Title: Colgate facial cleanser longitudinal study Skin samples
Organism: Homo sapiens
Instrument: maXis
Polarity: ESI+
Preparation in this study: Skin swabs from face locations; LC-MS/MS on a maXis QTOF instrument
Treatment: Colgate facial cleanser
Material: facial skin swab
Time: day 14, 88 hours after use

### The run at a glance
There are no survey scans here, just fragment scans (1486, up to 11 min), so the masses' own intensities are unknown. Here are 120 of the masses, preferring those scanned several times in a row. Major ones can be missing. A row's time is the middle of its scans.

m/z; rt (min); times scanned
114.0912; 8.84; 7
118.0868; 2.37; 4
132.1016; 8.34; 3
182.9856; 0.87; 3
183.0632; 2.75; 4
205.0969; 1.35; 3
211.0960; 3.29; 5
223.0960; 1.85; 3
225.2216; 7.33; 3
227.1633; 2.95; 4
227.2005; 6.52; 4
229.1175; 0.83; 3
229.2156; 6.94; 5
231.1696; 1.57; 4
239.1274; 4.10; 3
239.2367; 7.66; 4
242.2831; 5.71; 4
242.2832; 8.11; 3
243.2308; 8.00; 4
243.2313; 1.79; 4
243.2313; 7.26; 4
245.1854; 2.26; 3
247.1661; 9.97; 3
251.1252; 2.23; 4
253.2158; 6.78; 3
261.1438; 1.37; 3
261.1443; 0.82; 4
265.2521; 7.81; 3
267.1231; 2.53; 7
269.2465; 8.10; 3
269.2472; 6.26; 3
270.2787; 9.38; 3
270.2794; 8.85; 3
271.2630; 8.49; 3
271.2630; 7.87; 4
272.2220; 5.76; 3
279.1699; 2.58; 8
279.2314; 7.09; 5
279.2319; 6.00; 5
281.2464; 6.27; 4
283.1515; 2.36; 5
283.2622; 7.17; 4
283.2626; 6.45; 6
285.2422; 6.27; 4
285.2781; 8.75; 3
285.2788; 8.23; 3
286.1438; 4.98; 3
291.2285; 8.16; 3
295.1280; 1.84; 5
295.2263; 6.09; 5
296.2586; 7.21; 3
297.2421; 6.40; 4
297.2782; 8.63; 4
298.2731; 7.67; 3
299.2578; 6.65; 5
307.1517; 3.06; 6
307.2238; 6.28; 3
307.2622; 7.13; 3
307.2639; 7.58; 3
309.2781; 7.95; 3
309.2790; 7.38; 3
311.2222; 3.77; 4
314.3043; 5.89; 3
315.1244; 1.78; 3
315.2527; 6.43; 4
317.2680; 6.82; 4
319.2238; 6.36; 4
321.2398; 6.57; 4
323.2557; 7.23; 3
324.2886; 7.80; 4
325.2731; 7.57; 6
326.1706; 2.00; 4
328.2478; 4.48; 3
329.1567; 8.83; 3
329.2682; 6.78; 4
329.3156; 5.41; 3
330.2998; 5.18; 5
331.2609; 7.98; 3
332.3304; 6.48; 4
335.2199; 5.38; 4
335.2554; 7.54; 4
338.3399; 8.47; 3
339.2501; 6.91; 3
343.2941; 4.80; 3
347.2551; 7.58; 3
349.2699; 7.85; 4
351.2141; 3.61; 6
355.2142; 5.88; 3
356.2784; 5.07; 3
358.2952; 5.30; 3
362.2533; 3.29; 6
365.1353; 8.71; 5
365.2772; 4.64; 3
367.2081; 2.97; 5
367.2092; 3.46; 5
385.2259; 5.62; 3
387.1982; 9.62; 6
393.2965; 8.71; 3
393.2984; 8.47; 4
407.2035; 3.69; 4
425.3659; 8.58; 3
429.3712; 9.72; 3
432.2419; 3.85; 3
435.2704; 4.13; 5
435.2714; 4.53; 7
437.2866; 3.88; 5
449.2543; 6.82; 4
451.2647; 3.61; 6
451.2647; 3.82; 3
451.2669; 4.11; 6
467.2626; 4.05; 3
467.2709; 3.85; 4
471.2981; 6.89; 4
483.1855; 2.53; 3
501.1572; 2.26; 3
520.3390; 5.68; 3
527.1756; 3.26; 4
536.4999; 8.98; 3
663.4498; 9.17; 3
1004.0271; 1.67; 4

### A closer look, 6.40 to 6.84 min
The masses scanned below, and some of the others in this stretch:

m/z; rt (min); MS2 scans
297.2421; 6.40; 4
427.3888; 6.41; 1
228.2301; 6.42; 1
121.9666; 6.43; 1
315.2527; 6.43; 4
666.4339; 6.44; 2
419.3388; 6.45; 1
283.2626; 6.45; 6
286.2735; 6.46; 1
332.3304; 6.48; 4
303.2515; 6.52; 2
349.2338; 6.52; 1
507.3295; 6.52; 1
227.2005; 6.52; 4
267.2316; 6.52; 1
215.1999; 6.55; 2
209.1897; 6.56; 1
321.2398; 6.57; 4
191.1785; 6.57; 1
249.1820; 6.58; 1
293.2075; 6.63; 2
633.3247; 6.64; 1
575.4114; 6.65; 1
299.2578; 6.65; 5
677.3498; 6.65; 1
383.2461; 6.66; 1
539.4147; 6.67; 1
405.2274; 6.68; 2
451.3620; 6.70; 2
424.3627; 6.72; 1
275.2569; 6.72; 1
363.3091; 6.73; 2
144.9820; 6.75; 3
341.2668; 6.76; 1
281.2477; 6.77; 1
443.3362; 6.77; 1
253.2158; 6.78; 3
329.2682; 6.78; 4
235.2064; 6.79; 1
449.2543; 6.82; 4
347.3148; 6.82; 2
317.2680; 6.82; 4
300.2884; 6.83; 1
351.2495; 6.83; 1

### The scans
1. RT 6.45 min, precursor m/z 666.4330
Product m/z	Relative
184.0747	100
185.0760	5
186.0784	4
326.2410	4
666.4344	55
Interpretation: The ion is C33H65NO10P+. Likely class: Glycerophospholipids.
Peak assignments:
  666.4344 C33H65NO10P+ precursor
  184.0747 C12H10NO+

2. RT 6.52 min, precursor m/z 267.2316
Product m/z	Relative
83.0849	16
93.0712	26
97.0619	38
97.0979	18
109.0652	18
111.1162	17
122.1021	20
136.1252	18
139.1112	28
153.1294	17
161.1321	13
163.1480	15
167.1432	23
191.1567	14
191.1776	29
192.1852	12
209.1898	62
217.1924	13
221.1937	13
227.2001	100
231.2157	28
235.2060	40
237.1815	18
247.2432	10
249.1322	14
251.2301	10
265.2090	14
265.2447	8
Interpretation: The ion is C17H31O2+.
Peak assignments:
  235.2060 C16H27O+
  227.2001 C14H27O2+
  209.1898 C14H25O+
  191.1776 C14H23+
  167.1432 C11H19O+
  163.1480 C12H19+
  139.1112 C9H15O+
  111.1162 C8H15+
  109.0652 C7H9O+
  83.0849 C6H11+

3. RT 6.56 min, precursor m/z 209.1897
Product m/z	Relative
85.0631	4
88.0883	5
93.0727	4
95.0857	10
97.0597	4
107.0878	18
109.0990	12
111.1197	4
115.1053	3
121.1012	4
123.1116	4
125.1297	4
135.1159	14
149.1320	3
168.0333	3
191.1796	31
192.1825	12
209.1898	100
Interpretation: The ion is C14H25O+. A better scan would help confirm this.

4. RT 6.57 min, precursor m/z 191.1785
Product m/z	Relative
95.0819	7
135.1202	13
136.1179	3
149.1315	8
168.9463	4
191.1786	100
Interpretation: The ion is C14H23+. May be an in-source fragment.

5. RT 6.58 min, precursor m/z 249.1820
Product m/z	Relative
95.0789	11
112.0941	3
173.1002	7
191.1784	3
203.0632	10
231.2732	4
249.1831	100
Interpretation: Tentative composition C14H26NaO2+. A better scan would help confirm this.

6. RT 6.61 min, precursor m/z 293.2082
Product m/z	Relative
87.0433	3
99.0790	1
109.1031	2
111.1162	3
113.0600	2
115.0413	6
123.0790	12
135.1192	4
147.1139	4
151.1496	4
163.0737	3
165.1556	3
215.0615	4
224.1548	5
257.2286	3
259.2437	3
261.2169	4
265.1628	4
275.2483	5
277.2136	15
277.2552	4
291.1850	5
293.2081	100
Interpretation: The ion is C16H30NaO3+. This ion alone may not settle the call.

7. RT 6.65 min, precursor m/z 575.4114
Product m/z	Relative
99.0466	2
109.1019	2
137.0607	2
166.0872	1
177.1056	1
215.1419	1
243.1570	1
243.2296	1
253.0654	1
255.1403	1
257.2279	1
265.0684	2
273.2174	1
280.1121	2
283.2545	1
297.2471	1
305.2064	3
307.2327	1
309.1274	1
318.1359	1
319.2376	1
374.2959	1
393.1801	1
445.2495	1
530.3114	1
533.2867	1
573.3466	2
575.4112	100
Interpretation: Tentative composition C29H60NaO9+. This ion alone may not settle the call.

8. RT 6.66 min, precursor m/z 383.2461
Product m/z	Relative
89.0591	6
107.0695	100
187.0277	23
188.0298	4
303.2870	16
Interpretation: Likely 2-(2-tetradecoxyethoxy)ethyl hydrogen sulfate, CCCCCCCCCCCCCCOCCOCCOS(=O)(=O)O or a close isomer (C18H38O6S, [M+H]+). Likely class: Organic sulfuric acids and derivatives.
Peak assignments:
  303.2870 C18H39O3+
  187.0277 C4H11O6S+
  107.0695 C4H11O3+
  89.0591 C4H9O2+

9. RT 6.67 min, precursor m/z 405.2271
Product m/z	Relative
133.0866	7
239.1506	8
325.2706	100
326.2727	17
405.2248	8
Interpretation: Elutes with scan 8, and the two masses fit one molecule, C18H38O6S, as [M+H]+ there and [M+Na]+ here. From this scan alone: Tentative composition C23H33O6+. May be an in-source fragment. Much of the strong signal is not assigned to this ion.

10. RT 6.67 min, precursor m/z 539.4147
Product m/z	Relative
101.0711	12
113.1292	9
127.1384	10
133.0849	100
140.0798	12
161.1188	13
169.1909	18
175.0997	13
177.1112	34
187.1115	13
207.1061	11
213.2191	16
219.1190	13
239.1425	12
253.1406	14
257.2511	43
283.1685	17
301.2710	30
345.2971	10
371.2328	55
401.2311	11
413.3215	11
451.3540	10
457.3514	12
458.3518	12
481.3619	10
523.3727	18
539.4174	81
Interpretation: C28H59O9+; most likely C28H58O9 as [M+H]+. No structure assigned.

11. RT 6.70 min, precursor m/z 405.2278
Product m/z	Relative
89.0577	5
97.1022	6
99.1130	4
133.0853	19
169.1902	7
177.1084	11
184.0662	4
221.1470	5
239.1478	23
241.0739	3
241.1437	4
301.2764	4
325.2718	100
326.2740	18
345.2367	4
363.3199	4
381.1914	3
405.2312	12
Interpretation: Elutes with scan 8, and the two masses fit one molecule, C18H38O6S, as [M+H]+ there and [M+Na]+ here. That would make the ion C18H38NaO6S+.
Peak assignments:
  405.2312 C18H38NaO6S+ precursor
  325.2718 C18H38NaO3+
  239.1478 C10H23O6+
  133.0853 C6H13O3+
  97.1022 C7H13+
Possible structures for C18H38O6S [M+Na]+ (probability):
  2-(2-tetradecoxyethoxy)ethyl hydrogen sulfate, CCCCCCCCCCCCCCOCCOCCOS(=O)(=O)O (0.20)
  not listed (0.80)

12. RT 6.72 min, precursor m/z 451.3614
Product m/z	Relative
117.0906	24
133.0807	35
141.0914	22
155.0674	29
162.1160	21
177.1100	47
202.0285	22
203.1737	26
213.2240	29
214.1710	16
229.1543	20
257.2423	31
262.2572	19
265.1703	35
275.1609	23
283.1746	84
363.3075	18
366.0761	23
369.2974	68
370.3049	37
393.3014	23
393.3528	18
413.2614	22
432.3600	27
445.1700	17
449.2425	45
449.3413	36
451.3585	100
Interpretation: Tentative composition C24H51O7+. Much of the strong signal is not assigned to this ion.

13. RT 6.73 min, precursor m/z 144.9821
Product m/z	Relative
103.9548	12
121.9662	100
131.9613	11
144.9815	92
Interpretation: Tentative composition C5H2N2NaS+. A better scan would help confirm this. Much of the strong signal is not assigned to this ion.

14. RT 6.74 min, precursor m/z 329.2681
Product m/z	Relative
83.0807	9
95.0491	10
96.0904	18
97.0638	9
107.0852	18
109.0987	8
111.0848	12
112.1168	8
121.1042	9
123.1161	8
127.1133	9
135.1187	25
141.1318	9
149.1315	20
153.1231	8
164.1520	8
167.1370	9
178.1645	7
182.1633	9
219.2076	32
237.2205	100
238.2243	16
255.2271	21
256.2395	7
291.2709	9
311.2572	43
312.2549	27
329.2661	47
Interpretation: Tentatively the lipid MG 16:1 (C19H36O4, [M+H]+).
Peak assignments:
  329.2661 C19H37O4+ precursor
  311.2572 C19H35O3+
  237.2205 C16H29O+
  149.1315 C11H17+
  123.1161 C9H15+
  107.0852 C8H11+
  97.0638 C6H9O+
  95.0491 C6H7O+

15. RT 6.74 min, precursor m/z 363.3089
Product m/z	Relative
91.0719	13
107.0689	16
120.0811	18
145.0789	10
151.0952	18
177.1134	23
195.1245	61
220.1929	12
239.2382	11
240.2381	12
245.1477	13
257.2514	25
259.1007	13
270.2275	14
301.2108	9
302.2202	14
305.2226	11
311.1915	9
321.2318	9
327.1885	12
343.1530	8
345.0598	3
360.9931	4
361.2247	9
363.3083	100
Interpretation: By mass alone: 120.0811 C8H10N+, 107.0689 C4H11O3+. Often a marker: 120.0811 (phenylalanine immonium); isomers are possible.

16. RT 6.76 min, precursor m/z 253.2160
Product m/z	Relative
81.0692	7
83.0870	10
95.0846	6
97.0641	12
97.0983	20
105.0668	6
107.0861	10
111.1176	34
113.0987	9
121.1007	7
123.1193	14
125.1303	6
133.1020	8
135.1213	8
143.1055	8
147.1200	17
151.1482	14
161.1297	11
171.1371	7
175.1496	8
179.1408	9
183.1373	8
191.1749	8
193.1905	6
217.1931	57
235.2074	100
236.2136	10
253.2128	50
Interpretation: The ion is C16H29O2+. A better scan would help confirm this.

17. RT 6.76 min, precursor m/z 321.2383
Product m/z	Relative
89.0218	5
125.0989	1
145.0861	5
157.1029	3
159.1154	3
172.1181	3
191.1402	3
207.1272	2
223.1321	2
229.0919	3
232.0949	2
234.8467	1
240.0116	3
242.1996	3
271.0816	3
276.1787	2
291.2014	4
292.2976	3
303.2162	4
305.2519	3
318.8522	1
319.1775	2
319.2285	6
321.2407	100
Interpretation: The ion is C18H34NaO3+. This ion alone may not settle the call.

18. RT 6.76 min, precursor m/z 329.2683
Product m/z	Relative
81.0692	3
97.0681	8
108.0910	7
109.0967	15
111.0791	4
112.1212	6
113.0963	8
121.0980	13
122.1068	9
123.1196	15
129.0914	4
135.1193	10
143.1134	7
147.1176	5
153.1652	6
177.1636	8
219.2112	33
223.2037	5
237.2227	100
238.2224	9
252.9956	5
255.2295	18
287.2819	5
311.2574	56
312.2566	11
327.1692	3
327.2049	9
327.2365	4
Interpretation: Likely the lipid MG 16:1 (C19H36O4, [M+H]+).
Peak assignments:
  311.2574 C19H35O3+
  255.2295 C16H31O2+
  237.2227 C16H29O+
  223.2037 C15H27O+
  219.2112 C16H27+
  177.1636 C13H21+
  147.1176 C11H15+
  129.0914 C7H13O2+
  113.0963 C7H13O+

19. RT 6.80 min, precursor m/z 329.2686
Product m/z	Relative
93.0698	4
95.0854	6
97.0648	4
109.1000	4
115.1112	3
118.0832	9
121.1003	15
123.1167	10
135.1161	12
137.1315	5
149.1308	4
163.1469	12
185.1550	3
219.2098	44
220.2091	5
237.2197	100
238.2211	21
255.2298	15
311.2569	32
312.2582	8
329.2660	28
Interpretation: Likely the lipid MG 16:1 (C19H36O4, [M+H]+).
Peak assignments:
  329.2660 C19H37O4+ precursor
  311.2569 C19H35O3+
  255.2298 C16H31O2+
  237.2197 C16H29O+
  219.2098 C16H27+
  163.1469 C12H19+
  137.1315 C10H17+
  135.1161 C10H15+
  123.1167 C9H15+
  121.1003 C9H13+
  97.0648 C6H9O+
  95.0854 C7H11+

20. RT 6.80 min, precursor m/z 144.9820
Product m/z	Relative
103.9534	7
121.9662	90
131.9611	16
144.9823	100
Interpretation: Reads as inorganic or metal-containing ion.

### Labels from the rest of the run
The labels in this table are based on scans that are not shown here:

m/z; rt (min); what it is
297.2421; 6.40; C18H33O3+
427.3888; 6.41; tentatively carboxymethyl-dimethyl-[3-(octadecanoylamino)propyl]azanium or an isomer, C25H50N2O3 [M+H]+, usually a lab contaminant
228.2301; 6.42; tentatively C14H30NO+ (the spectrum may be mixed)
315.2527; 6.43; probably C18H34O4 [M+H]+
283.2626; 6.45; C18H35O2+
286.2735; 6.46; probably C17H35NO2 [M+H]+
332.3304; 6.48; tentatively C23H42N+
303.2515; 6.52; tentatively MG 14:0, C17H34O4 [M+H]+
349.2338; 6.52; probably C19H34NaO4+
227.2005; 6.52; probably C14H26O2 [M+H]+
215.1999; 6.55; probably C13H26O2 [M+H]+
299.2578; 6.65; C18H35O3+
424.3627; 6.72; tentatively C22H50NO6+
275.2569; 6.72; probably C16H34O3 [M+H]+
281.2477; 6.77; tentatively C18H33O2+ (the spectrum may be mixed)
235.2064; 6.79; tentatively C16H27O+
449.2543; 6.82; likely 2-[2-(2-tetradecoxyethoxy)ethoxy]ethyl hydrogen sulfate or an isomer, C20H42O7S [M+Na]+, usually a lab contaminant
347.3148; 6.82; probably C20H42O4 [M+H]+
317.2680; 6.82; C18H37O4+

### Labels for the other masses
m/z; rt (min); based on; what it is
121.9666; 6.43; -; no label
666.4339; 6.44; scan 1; C33H65NO10P+
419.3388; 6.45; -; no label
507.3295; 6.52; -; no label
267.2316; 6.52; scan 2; C17H31O2+
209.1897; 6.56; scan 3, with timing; probably [M+H-H2O]+ of the molecule that gives 227.2005 (C14H26O2)
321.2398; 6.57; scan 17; probably C18H34NaO3+
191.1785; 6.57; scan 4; probably C14H23+
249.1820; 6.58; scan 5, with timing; probably [M+Na]+ of the molecule that gives 227.2005 (C14H26O2)
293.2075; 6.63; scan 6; probably C16H30NaO3+
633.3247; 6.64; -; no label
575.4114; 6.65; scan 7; tentatively C29H60NaO9+
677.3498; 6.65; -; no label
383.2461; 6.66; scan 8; likely 2-(2-tetradecoxyethoxy)ethyl hydrogen sulfate or an isomer, C18H38O6S [M+H]+, usually a lab contaminant
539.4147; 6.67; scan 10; probably C28H58O9 [M+H]+
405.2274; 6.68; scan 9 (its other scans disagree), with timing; tentatively C23H33O6+ (the spectrum may be mixed), though it may just be [M+Na]+ of the molecule that gives 383.2461 (C18H38O6S), usually a lab contaminant
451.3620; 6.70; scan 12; tentatively C24H51O7+ (the spectrum may be mixed)
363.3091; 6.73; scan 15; no label
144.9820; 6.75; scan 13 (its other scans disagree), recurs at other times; tentatively C5H2N2NaS+ (the spectrum may be mixed) (perhaps background, or a peak's tail)
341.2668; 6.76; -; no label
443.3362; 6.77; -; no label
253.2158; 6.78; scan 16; probably C16H29O2+
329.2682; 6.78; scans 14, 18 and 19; likely MG 16:1, C19H36O4 [M+H]+
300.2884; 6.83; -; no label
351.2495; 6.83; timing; probably [M+Na]+ of the molecule that gives 329.2682 (likely MG 16:1)

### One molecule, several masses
- At 6.52 min, 3 masses probably come from one molecule, C14H26O2: 227.2005 [M+H]+, 249.1820 [M+Na]+ and 209.1897 [M+H-H2O]+.
- At 6.78 min, 2 masses probably come from one molecule, likely MG 16:1 (C19H36O4): 329.2682 [M+H]+ and 351.2495 [M+Na]+.